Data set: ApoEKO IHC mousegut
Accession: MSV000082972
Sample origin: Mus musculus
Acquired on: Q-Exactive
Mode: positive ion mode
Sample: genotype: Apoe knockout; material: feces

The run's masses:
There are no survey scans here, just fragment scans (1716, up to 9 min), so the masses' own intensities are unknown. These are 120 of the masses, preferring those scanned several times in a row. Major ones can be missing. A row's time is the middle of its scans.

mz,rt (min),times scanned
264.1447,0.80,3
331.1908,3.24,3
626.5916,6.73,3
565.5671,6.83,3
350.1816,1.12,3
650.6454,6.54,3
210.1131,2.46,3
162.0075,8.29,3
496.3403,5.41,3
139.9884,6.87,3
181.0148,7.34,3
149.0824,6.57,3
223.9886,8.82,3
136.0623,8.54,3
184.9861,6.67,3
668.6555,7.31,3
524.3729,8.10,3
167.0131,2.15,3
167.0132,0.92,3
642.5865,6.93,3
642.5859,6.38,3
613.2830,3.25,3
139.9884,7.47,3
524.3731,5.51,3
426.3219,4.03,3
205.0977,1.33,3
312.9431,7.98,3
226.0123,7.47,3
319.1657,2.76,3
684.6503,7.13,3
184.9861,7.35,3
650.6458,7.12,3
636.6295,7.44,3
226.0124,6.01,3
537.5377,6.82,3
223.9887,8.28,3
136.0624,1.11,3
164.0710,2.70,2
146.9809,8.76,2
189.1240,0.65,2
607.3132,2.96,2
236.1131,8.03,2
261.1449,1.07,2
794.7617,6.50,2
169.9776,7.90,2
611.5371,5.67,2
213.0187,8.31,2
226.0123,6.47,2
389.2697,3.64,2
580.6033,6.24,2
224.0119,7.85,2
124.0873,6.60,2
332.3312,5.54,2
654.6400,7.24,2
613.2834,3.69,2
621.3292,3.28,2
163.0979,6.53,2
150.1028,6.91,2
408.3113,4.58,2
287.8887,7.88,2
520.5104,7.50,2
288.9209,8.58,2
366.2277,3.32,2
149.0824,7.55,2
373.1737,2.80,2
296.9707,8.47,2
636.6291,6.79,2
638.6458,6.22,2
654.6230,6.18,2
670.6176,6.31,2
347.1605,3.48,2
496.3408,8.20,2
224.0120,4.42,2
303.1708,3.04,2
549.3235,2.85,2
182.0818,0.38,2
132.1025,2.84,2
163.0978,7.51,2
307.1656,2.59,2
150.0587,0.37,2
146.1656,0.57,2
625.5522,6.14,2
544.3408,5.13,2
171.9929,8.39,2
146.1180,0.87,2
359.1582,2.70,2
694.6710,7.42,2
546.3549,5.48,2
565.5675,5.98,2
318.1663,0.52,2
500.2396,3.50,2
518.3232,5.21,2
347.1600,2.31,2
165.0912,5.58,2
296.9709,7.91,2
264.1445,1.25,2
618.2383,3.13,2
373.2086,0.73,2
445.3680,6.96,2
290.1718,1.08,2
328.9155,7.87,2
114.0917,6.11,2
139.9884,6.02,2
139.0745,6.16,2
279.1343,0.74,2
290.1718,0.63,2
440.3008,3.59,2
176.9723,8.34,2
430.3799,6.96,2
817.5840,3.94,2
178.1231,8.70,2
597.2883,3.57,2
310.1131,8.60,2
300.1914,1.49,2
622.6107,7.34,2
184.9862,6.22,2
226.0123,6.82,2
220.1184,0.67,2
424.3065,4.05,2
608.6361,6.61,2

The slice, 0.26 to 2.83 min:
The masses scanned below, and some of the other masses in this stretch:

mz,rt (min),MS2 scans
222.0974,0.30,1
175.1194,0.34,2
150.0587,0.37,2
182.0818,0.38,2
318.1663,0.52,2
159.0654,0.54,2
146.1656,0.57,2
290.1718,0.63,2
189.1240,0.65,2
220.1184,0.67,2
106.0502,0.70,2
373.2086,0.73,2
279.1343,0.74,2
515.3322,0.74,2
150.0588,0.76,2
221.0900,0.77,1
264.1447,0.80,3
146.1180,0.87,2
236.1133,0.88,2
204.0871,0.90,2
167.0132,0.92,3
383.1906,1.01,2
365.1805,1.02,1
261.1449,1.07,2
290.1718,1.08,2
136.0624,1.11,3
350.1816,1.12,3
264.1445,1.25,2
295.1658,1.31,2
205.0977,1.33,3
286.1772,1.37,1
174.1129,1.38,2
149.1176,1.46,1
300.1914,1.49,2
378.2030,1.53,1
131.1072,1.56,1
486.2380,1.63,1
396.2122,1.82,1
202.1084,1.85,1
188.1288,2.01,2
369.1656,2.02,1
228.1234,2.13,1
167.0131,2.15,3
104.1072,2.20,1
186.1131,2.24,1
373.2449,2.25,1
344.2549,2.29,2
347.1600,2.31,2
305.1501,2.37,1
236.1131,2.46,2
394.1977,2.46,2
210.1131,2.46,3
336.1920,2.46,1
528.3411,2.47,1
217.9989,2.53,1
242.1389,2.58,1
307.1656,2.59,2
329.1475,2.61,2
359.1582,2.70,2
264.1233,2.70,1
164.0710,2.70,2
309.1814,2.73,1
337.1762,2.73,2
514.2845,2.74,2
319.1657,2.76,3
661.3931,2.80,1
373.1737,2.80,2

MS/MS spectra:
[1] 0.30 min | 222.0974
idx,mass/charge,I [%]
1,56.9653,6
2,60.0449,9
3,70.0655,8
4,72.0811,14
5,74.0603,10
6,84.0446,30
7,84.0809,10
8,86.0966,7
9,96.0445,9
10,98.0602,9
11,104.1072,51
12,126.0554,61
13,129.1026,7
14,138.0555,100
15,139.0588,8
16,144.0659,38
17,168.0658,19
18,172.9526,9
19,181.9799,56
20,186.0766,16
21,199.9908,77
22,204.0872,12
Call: [M+H]+ of C8H15NO6, probably N-acetylglucosamine, CC(=O)NC1C(O)OC(CO)C(O)C1O. Likely class: Organooxygen compounds.
Chance of each structure for C8H15NO6 [M+H]+: 0.81 N-acetylglucosamine, CC(=O)NC1C(O)OC(CO)C(O)C1O; 0.07 N-Acetyl-D-Mannosamine, CC(=O)NC(C=O)C(O)C(O)C(O)CO; 0.12 not listed
Annotated peaks: 60.0449 C2H6NO+ loss of C6H10O5; 70.0655 C4H8N+ loss of C4H8O6; 72.0811 C4H10N+ loss of C4H6O6; 74.0603 C3H8NO+ loss of C5H8O5; 84.0446 C4H6NO+ loss of C4H10O5; 84.0809 C5H10N+ loss of C3H6O6; 86.0966 C5H12N+ loss of C3H4O6; 96.0445 C5H6NO+; 98.0602 C5H8NO+ loss of C3H8O5; 104.1072 C5H14NO+ loss of C3H2O5; 126.0554 C6H8NO2+; 138.0555 C7H8NO2+; 144.0659 C6H10NO3+ loss of C2H6O3; 168.0658 C8H10NO3+ loss of 3 H2O; 186.0766 C8H12NO4+ loss of 2 H2O; 204.0872 C8H14NO5+ HexNAc oxonium

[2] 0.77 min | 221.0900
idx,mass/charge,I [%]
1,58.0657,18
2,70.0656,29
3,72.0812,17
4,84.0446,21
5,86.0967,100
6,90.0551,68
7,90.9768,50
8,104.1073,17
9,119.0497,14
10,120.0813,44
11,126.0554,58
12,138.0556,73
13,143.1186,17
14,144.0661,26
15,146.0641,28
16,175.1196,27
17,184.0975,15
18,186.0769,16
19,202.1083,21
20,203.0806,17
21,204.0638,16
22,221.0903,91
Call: Mass differences fit NH3 to 204.0638, H2O to 203.0806. By mass alone: 144.0661 C6H10NO3+, 138.0556 C7H8NO2+, 126.0554 C6H8NO2+, 120.0813 C8H10N+, 90.0551 C3H8NO2+, 86.0967 C5H12N+, 84.0446 C4H6NO+, 72.0812 C4H10N+, 70.0656 C4H8N+, 58.0657 C3H8N+. Tentative formulas, best first: C9H14N2NaO3+ 0.13.

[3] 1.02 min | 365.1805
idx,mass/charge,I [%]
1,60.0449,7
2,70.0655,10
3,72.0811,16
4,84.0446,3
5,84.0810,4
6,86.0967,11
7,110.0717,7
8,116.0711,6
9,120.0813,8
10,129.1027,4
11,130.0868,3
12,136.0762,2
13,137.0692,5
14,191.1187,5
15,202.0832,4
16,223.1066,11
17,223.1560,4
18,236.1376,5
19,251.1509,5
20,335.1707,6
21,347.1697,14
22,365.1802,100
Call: Ion formula probably C15H26N4NaO5+.
Annotated peaks: 60.0449 C2H6NO+; 70.0655 C4H8N+; 72.0811 C4H10N+; 84.0446 C4H6NO+; 84.0810 C5H10N+; 86.0967 C5H12N+; 110.0717 C5H8N3+; 116.0711 C5H10NO2+; 120.0813 C8H10N+; 129.1027 C6H13N2O+; 130.0868 C6H12NO2+; 136.0762 C8H10NO+; 137.0692 C5H10N2NaO+; 191.1187 C11H15N2O+ loss of C4H11N2NaO4; 202.0832 C7H12N3O4+ loss of C8H14NNaO; 223.1066 C9H16N2NaO3+ loss of C6H10N2O2; 223.1560 C11H19N4O+ loss of C4H7NaO4; 236.1376 C10H19N3NaO2+ loss of C5H7NO3; 251.1509 C12H19N4O2+ loss of C3H7NaO3; 335.1707 C14H24N4NaO4+ loss of CH2O; 347.1697 C15H24N4NaO4+ loss of H2O; 365.1802 C15H26N4NaO5+ precursor

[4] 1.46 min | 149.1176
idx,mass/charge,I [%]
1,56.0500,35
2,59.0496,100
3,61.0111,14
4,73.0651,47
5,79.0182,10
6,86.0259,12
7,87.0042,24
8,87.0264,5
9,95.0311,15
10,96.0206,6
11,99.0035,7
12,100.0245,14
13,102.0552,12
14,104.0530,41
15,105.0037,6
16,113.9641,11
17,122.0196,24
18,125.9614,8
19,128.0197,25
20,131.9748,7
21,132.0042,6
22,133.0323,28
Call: Ion formula probably C7H17O3+. Much of the strong signal is not assigned to this ion.

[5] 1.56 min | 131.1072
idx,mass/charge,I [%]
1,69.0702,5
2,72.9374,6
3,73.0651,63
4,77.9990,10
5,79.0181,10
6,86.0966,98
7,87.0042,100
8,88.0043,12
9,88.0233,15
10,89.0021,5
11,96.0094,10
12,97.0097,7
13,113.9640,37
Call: By mass alone: 86.0966 C5H12N+, 73.0651 C4H9O+.

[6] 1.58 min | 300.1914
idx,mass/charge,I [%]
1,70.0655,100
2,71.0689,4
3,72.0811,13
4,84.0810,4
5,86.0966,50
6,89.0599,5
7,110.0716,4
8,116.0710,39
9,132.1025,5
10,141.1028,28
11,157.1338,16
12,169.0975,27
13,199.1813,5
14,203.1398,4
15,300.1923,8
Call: Tentatively Ala-Pro-Ile, CCC(C)C(NC(=O)C1CCCN1C(=O)C(C)N)C(=O)O or a related isomer (C14H25N3O4, [M+H]+). Likely class: Carboxylic acids and derivatives.
Chance of each structure for C14H25N3O4 [M+H]+: 0.10 Ala-Pro-Ile, CCC(C)C(NC(=O)C1CCCN1C(=O)C(C)N)C(=O)O; 0.05 Ala-Pro-Leu, CC(C)CC(NC(=O)C1CCCN1C(=O)C(C)N)C(=O)O; 0.85 not listed
Annotated peaks: 70.0655 C4H8N+; 72.0811 C4H10N+; 84.0810 C5H10N+; 86.0966 C5H12N+; 110.0716 C5H8N3+ loss of C9H18O4; 116.0710 C5H10NO2+ loss of C9H16N2O2; 132.1025 C6H14NO2+ loss of C8H12N2O2; 141.1028 C7H13N2O+ loss of C7H13NO3; 157.1338 C8H17N2O+ loss of C6H9NO3; 169.0975 C8H13N2O2+ loss of C6H13NO2; 199.1813 C11H23N2O+ loss of C3H3NO3; 203.1398 C9H19N2O3+ loss of C5H7NO; 300.1923 C14H26N3O4+ precursor

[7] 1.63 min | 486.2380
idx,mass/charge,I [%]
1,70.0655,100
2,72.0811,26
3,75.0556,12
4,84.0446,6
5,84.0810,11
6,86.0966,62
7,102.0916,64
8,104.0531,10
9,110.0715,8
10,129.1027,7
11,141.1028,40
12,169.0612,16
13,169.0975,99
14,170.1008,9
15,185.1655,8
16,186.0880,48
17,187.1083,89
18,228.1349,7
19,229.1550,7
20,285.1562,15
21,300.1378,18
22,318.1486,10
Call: C21H36N5O6S+; most likely C21H35N5O6S as [M+H]+. No structure assigned.
Chance of each structure for C21H35N5O6S [M+H]+: 0.08 CSCCC(NC(=O)C(C)NC(=O)C1CCCN1)C(=O)N1CCCC1C(=O)NC(C)C(=O)O (in silico); 0.08 CSCCC(NC(=O)C(C)NC(=O)C1CCCN1)C(=O)NC(C)C(=O)N1CCCC1C(=O)O; 0.84 not listed
Annotated peaks: 70.0655 C4H8N+; 72.0811 C4H10N+; 75.0556 C2H7N2O+; 84.0446 C4H6NO+; 84.0810 C5H10N+; 86.0966 C5H12N+; 102.0916 C5H12NO+; 104.0531 C4H10NS+; 110.0715 C5H8N3+; 129.1027 C6H13N2O+; 141.1028 C7H13N2O+; 169.0612 C7H9N2O3+; 169.0975 C8H13N2O2+; 185.1655 C10H21N2O+; 186.0880 C7H12N3O3+; 187.1083 C8H15N2O3+; 228.1349 C10H18N3O3+; 229.1550 C11H21N2O3+; 285.1562 C12H21N4O4+; 300.1378 C13H22N3O3S+ loss of C8H14N2O3; 318.1486 C13H24N3O4S+ loss of C8H12N2O2

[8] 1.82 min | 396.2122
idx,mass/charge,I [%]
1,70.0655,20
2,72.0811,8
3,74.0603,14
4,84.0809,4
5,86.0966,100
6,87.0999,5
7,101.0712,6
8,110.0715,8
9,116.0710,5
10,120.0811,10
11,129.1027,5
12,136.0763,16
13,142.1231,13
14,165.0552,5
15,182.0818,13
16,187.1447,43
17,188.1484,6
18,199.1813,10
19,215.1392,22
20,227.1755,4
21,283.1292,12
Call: C19H30N3O6+; most likely C19H29N3O6 as [M+H]+. No structure assigned. Likely class: Polypeptides.
Chance of each structure for C19H29N3O6 [M+H]+: 0.27 Thr-Leu-Tyr, CC(C)CC(NC(=O)C(N)C(C)O)C(=O)NC(Cc1ccc(O)cc1)C(=O)O; 0.11 Thr-Ile-Tyr, CCC(C)C(NC(=O)C(N)C(C)O)C(=O)NC(Cc1ccc(O)cc1)C(=O)O; 0.62 not listed
Annotated peaks: 70.0655 C4H8N+; 72.0811 C4H10N+; 74.0603 C3H8NO+; 84.0809 C5H10N+; 86.0966 C5H12N+; 101.0712 C4H9N2O+; 110.0715 C5H8N3+; 116.0710 C5H10NO2+; 120.0811 C8H10N+; 129.1027 C6H13N2O+; 136.0763 C8H10NO+; 142.1231 C8H16NO+; 165.0552 C9H9O3+; 182.0818 C9H12NO3+; 187.1447 C9H19N2O2+; 199.1813 C11H23N2O+ loss of C8H7NO5; 215.1392 C10H19N2O3+ loss of C9H11NO3; 227.1755 C12H23N2O2+ loss of C7H7NO4; 283.1292 C13H19N2O5+ loss of C6H11NO

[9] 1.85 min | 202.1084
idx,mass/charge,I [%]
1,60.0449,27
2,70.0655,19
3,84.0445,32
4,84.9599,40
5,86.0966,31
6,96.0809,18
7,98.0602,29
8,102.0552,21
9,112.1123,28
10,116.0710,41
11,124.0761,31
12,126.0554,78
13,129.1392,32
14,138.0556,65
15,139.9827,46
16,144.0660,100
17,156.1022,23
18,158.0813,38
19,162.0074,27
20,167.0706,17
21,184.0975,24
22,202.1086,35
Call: Ion formula probably C9H16NO4+.
Annotated peaks: 60.0449 C2H6NO+ loss of C7H10O3; 70.0655 C4H8N+ loss of C5H8O4; 84.0445 C4H6NO+ loss of C5H10O3; 86.0966 C5H12N+ loss of C4H4O4; 96.0809 C6H10N+ loss of C3H6O4; 98.0602 C5H8NO+ loss of C4H8O3; 102.0552 C4H8NO2+ loss of C5H8O2; 112.1123 C7H14N+ loss of C2H2O4; 116.0710 C5H10NO2+ loss of C4H6O2; 124.0761 C7H10NO+ loss of C2H6O3; 126.0554 C6H8NO2+ loss of C3H8O2; 138.0556 C7H8NO2+; 144.0660 C6H10NO3+ loss of C3H6O; 156.1022 C8H14NO2+ loss of CH2O2; 158.0813 C7H12NO3+ loss of C2H4O; 167.0706 C9H11O3+ loss of H2O + NH3; 184.0975 C9H14NO3+ loss of H2O; 202.1086 C9H16NO4+ precursor

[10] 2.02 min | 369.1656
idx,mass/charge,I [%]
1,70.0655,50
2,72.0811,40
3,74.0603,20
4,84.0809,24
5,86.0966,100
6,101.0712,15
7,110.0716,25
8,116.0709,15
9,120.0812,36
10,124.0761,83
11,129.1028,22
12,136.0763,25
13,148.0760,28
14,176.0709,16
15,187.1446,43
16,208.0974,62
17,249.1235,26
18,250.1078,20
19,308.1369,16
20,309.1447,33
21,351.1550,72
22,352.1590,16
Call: Ion formula probably C17H25N2O7+.
Annotated peaks: 70.0655 C4H8N+; 72.0811 C4H10N+; 74.0603 C3H8NO+; 84.0809 C5H10N+; 86.0966 C5H12N+; 101.0712 C4H9N2O+; 116.0709 C5H10NO2+; 120.0812 C8H10N+; 124.0761 C7H10NO+; 129.1028 C6H13N2O+; 136.0763 C8H10NO+; 148.0760 C9H10NO+; 176.0709 C10H10NO2+ loss of C7H15NO5; 187.1446 C9H19N2O2+ loss of C8H6O5; 208.0974 C11H14NO3+ loss of C6H11NO4; 249.1235 C13H17N2O3+ loss of C4H8O4; 250.1078 C13H16NO4+ loss of C4H9NO3; 308.1369 C15H20N2O5+•; 309.1447 C15H21N2O5+ loss of C2H4O2; 351.1550 C17H23N2O6+ loss of H2O

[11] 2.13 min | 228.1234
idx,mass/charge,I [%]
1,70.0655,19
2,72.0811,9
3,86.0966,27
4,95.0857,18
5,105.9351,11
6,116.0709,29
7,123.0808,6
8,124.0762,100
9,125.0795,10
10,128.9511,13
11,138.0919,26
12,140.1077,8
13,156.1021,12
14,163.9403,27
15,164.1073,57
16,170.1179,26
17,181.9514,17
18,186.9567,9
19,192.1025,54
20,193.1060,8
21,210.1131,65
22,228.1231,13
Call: Composition C11H18NO4+; not identified further.
Annotated peaks: 70.0655 C4H8N+ loss of C7H10O4; 72.0811 C4H10N+ loss of C7H8O4; 86.0966 C5H12N+ loss of C6H6O4; 95.0857 C7H11+ loss of C4H7NO4; 116.0709 C5H10NO2+ loss of C6H8O2; 123.0808 C8H11O+ loss of C3H7NO3; 124.0762 C7H10NO+ loss of C4H8O3; 138.0919 C8H12NO+ loss of C3H6O3; 140.1077 C8H14NO+ loss of C3H4O3; 156.1021 C8H14NO2+ loss of C3H4O2; 164.1073 C10H14NO+ loss of CH2O2 + H2O; 170.1179 C9H16NO2+ loss of C2H2O2; 192.1025 C11H14NO2+ loss of 2 H2O; 210.1131 C11H16NO3+ loss of H2O; 228.1231 C11H18NO4+ precursor

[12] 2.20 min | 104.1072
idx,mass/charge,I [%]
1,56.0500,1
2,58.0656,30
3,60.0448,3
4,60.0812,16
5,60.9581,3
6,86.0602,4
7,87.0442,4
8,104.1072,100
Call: Tentatively Choline, C[N+](C)(C)CCO or a related isomer (C5H14NO, [M]+). Likely class: Organonitrogen compounds.
Chance of each structure for C5H14NO [M]+: 0.46 Choline, C[N+](C)(C)CCO; 0.54 not listed
Annotated peaks: 56.0500 C3H6N+; 58.0656 C3H8N+ loss of C2H6O; 60.0448 C2H6NO+ loss of C3H8; 60.0812 C3H10N+ loss of C2H4O; 104.1072 C5H14NO+ precursor

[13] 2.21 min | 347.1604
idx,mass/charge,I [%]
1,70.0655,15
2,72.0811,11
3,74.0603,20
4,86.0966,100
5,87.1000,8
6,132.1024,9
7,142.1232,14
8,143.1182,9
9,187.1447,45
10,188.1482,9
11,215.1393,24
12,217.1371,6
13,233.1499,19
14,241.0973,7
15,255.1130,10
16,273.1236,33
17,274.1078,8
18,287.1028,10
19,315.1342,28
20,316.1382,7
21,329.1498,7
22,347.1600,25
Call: Ion formula probably C18H23N2O5+.
Annotated peaks: 70.0655 C4H8N+; 72.0811 C4H10N+; 74.0603 C3H8NO+; 86.0966 C5H12N+; 132.1024 C6H14NO2+; 142.1232 C8H16NO+; 143.1182 C7H15N2O+; 215.1393 C10H19N2O3+ loss of C8H4O2; 241.0973 C14H13N2O2+ loss of C4H10O3; 255.1130 C15H15N2O2+ loss of C3H8O3; 273.1236 C15H17N2O3+ loss of C3H6O2; 274.1078 C15H16NO4+ loss of C3H7NO; 287.1028 C15H15N2O4+ loss of C3H8O; 315.1342 C17H19N2O4+ loss of CH4O; 329.1498 C18H21N2O4+ loss of H2O; 347.1600 C18H23N2O5+ precursor

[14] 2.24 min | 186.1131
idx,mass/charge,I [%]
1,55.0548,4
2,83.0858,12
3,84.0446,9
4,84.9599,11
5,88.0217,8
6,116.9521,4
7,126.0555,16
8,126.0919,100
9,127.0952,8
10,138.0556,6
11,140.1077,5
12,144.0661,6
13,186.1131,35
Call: Composition C9H16NO3+; not identified further.
Annotated peaks: 55.0548 C4H7+ loss of C5H9NO3; 83.0858 C6H11+ loss of C3H5NO3; 84.0446 C4H6NO+ loss of C5H10O2; 126.0555 C6H8NO2+ loss of C3H8O; 126.0919 C7H12NO+ loss of C2H4O2; 138.0556 C7H8NO2+; 140.1077 C8H14NO+ loss of CH2O2; 144.0661 C6H10NO3+ loss of C3H6; 186.1131 C9H16NO3+ precursor

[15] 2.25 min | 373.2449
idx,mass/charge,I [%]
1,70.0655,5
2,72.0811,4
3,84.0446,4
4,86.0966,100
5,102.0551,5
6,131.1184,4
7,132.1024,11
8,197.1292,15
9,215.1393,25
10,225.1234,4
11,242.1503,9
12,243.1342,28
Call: C17H33N4O5+; most likely C17H32N4O5 as [M+H]+. No structure assigned.
Annotated peaks: 70.0655 C4H8N+; 72.0811 C4H10N+; 84.0446 C4H6NO+; 86.0966 C5H12N+; 102.0551 C4H8NO2+; 131.1184 C6H15N2O+; 132.1024 C6H14NO2+; 197.1292 C10H17N2O2+ loss of C7H16N2O3; 215.1393 C10H19N2O3+ loss of C7H14N2O2; 225.1234 C11H17N2O3+ loss of C6H16N2O2; 242.1503 C11H20N3O3+ loss of C6H13NO2; 243.1342 C11H19N2O4+ loss of C6H14N2O

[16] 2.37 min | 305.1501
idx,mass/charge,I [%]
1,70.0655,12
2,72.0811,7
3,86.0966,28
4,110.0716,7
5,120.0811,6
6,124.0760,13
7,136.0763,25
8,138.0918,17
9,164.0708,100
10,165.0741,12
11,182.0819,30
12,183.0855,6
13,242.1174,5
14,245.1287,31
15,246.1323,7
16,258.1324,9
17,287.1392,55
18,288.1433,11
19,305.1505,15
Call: Composition C16H21N2O4+; not identified further.
Annotated peaks: 70.0655 C4H8N+; 72.0811 C4H10N+; 86.0966 C5H12N+; 120.0811 C8H10N+ loss of C8H11NO4; 124.0760 C7H10NO+ loss of C9H11NO3; 136.0763 C8H10NO+ loss of C8H11NO3; 138.0918 C8H12NO+ loss of C8H9NO3; 164.0708 C9H10NO2+ loss of C7H11NO2; 182.0819 C9H12NO3+ loss of C7H9NO; 242.1174 C15H16NO2+ loss of CH5NO2; 245.1287 C14H17N2O2+ loss of C2H4O2; 287.1392 C16H19N2O3+ loss of H2O; 305.1505 C16H21N2O4+ precursor

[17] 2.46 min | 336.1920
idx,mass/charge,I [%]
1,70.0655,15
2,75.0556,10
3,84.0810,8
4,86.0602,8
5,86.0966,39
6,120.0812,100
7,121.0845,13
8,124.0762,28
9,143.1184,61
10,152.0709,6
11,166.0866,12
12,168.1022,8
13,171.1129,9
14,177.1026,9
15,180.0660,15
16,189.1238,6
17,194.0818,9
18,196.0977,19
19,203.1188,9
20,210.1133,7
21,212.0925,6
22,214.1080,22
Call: C17H26N3O4+; most likely C17H25N3O4 as [M+H]+. No structure assigned.
Chance of each structure for C17H25N3O4 [M+H]+: 0.49 Gly-Ile-Phe, CCC(C)C(NC(=O)CN)C(=O)NC(Cc1ccccc1)C(=O)O; 0.25 Gly-Leu-Phe, CC(C)CC(NC(=O)CN)C(=O)NC(Cc1ccccc1)C(=O)O; 0.26 not listed
Annotated peaks: 70.0655 C4H8N+; 75.0556 C2H7N2O+; 84.0810 C5H10N+; 86.0602 C4H8NO+; 86.0966 C5H12N+; 120.0812 C8H10N+; 124.0762 C7H10NO+; 143.1184 C7H15N2O+ loss of C10H11NO3; 152.0709 C8H10NO2+ loss of C9H16N2O2; 166.0866 C9H12NO2+ loss of C8H14N2O2; 168.1022 C9H14NO2+ loss of C8H12N2O2; 171.1129 C8H15N2O2+ loss of C9H11NO2; 177.1026 C10H13N2O+ loss of C7H13NO3; 180.0660 C9H10NO3+ loss of C8H16N2O; 189.1238 C8H17N2O3+ loss of C9H9NO; 194.0818 C10H12NO3+ loss of C7H14N2O; 196.0977 C10H14NO3+ loss of C7H12N2O; 203.1188 C12H15N2O+ loss of C5H11NO3; 210.1133 C11H16NO3+ loss of C6H10N2O; 212.0925 C10H14NO4+ loss of C7H12N2; 214.1080 C10H16NO4+ loss of C7H10N2

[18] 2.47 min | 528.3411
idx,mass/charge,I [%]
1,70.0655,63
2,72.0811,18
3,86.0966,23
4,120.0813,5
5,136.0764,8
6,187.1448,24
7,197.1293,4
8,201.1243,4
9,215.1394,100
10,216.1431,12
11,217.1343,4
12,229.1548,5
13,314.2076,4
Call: By mass alone: 136.0764 C8H10NO+, 120.0813 C8H10N+, 86.0966 C5H12N+, 72.0811 C4H10N+, 70.0655 C4H8N+.

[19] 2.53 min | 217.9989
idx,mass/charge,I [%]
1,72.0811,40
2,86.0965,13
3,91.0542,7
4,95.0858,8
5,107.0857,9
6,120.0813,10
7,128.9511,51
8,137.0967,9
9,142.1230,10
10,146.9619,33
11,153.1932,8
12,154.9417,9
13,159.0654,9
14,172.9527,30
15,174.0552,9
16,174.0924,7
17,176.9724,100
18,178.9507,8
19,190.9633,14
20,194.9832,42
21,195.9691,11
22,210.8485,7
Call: Reads as inorganic or metal-containing ion. This scan alone may not settle the call.

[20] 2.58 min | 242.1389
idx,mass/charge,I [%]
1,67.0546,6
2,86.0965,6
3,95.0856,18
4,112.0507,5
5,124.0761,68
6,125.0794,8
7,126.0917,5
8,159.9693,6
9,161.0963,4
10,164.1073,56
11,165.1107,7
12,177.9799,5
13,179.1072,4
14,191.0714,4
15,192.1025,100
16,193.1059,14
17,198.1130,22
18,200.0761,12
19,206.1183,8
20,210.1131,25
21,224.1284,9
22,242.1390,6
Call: C12H20NO4+; most likely C12H19NO4 as [M+H]+. No structure assigned.
Annotated peaks: 67.0546 C5H7+ loss of C7H13NO4; 86.0965 C5H12N+ loss of C7H8O4; 95.0856 C7H11+ loss of C5H9NO4; 124.0761 C7H10NO+ loss of C5H10O3; 126.0917 C7H12NO+ loss of C5H8O3; 161.0963 C11H13O+; 164.1073 C10H14NO+ loss of C2H6O3; 179.1072 C11H15O2+ loss of CH5NO2; 192.1025 C11H14NO2+; 198.1130 C10H16NO3+ loss of C2H4O; 206.1183 C12H16NO2+ loss of 2 H2O; 210.1131 C11H16NO3+ loss of CH4O; 224.1284 C12H18NO3+ loss of H2O; 242.1390 C12H20NO4+ precursor

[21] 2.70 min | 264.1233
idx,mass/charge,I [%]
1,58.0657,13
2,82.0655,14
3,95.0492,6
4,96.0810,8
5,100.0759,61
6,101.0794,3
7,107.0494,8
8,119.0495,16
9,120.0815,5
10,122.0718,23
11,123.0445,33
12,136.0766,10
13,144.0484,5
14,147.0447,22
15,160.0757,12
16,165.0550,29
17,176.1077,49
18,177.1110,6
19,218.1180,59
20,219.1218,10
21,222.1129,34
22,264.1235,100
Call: C14H18NO4+; most likely C14H17NO4 as [M+H]+. No structure assigned. Likely class: Carboxylic acids and derivatives.
Chance of each structure for C14H17NO4 [M+H]+: 0.11 CC(=O)C=C(C)NC(Cc1ccc(O)cc1)C(=O)O (in silico); 0.89 not listed
Annotated peaks: 58.0657 C3H8N+; 82.0655 C5H8N+ loss of C9H10O4; 95.0492 C6H7O+ loss of C8H11NO3; 96.0810 C6H10N+ loss of C8H8O4; 100.0759 C5H10NO+ loss of C9H8O3; 107.0494 C7H7O+ loss of C7H11NO3; 119.0495 C8H7O+ loss of C6H11NO3; 120.0815 C8H10N+ loss of C6H8O4; 123.0445 C7H7O2+ loss of C7H11NO2; 136.0766 C8H10NO+ loss of C6H8O3; 147.0447 C9H7O2+ loss of C5H11NO2; 160.0757 C10H10NO+ loss of C4H8O3; 165.0550 C9H9O3+ loss of C5H9NO; 176.1077 C11H14NO+ loss of C3H4O3; 218.1180 C13H16NO2+ loss of CH2O2; 222.1129 C12H16NO3+ loss of C2H2O; 264.1235 C14H18NO4+ precursor

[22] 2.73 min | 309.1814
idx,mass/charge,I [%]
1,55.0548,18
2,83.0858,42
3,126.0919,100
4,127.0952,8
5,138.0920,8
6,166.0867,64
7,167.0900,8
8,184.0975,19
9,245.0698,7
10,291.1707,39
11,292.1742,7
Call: Formula only (level 4): C16H24N2O4, [M+H]+.
Annotated peaks: 55.0548 C4H7+; 83.0858 C6H11+; 126.0919 C7H12NO+ loss of C9H13NO3; 138.0920 C8H12NO+ loss of C8H13NO3; 166.0867 C9H12NO2+ loss of C7H13NO2; 184.0975 C9H14NO3+ loss of C7H11NO; 291.1707 C16H23N2O3+ loss of H2O

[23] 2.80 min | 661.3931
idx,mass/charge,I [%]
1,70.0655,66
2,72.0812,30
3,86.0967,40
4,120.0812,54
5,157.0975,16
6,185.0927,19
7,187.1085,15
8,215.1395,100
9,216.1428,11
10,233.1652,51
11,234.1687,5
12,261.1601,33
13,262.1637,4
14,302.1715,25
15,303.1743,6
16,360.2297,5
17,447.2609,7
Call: C33H53N6O8+; most likely C33H52N6O8 as [M+H]+. No structure assigned.
Chance of each structure for C33H52N6O8 [M+H]+: 0.14 CC(C)CC(NC(=O)C(N)Cc1ccccc1)C(=O)NC(C(=O)NC(CO)C(=O)N1CCCC1C(=O)NC(C(=O)O)C(C)C)C(C)C (in silico); 0.86 not listed
Annotated peaks: 70.0655 C4H8N+; 72.0812 C4H10N+; 86.0967 C5H12N+; 120.0812 C8H10N+; 157.0975 C7H13N2O2+; 185.0927 C8H13N2O3+; 187.1085 C8H15N2O3+; 215.1395 C10H19N2O3+; 233.1652 C14H21N2O+; 261.1601 C15H21N2O2+; 302.1715 C13H24N3O5+; 360.2297 C20H30N3O3+; 447.2609 C23H35N4O5+

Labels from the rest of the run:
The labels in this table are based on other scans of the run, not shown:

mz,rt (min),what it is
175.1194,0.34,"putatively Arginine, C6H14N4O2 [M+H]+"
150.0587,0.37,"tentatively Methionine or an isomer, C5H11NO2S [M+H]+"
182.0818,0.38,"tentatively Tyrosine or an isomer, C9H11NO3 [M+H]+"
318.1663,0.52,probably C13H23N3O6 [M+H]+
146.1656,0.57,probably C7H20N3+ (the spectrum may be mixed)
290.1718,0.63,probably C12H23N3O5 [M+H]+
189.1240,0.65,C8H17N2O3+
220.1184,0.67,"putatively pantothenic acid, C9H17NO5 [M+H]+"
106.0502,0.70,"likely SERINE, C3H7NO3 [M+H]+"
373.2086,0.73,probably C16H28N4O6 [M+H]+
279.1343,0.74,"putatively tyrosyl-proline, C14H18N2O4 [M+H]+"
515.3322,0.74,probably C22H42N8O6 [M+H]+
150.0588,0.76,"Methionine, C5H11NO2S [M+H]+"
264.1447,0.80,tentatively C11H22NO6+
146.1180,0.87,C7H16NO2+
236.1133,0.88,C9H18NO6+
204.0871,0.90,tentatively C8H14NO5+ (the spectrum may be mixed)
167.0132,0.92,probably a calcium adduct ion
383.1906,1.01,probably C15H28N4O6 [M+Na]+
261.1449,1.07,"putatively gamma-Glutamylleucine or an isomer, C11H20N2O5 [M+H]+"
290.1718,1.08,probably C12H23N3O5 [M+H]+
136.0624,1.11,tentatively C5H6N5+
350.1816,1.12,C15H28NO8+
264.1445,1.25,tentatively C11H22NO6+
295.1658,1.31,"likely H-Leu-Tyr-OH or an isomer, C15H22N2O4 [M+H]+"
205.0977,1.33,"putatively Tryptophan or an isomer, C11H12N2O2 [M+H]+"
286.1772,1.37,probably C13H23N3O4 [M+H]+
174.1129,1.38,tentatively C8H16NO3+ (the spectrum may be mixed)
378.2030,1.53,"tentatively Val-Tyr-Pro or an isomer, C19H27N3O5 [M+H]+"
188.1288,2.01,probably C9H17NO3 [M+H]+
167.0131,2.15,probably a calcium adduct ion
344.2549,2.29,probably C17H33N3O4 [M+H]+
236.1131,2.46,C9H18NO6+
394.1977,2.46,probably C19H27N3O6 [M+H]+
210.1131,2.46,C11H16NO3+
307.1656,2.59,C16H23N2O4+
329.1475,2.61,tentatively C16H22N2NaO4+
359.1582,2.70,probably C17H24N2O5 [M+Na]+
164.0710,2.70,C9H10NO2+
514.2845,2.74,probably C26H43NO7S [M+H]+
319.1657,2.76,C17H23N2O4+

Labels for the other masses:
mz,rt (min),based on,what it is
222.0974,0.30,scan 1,"likely N-acetylglucosamine, C8H15NO6 [M+H]+"
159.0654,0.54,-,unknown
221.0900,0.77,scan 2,unknown
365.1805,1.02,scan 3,tentatively C15H26N4NaO5+
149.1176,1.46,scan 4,tentatively C7H17O3+ (the spectrum may be mixed)
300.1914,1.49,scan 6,"tentatively Ala-Pro-Ile or an isomer, C14H25N3O4 [M+H]+"
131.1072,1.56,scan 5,unknown
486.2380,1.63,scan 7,probably C21H35N5O6S [M+H]+
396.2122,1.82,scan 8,probably C19H29N3O6 [M+H]+
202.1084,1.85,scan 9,tentatively C9H16NO4+
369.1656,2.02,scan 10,tentatively C17H25N2O7+
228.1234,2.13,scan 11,C11H18NO4+
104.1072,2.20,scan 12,"tentatively Choline or an isomer, C5H14NO [M]+"
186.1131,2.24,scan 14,C9H16NO3+
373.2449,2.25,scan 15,probably C17H32N4O5 [M+H]+
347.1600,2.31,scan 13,tentatively C18H23N2O5+
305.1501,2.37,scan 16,C16H21N2O4+
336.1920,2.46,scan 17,probably C17H25N3O4 [M+H]+
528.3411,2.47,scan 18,unknown
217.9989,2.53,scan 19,probably an inorganic or metal-containing ion
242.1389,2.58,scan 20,probably C12H19NO4 [M+H]+
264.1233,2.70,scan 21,probably C14H17NO4 [M+H]+
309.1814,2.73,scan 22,probably C16H24N2O4 [M+H]+
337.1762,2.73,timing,probably [M+H]+ of the molecule that gives 359.1582 (C17H24N2O5)
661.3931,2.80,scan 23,probably C33H52N6O8 [M+H]+
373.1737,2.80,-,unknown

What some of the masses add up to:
- At 2.70 min, 2 masses probably come from one molecule, C17H24N2O5: 359.1582 [M+Na]+ and 337.1762 [M+H]+.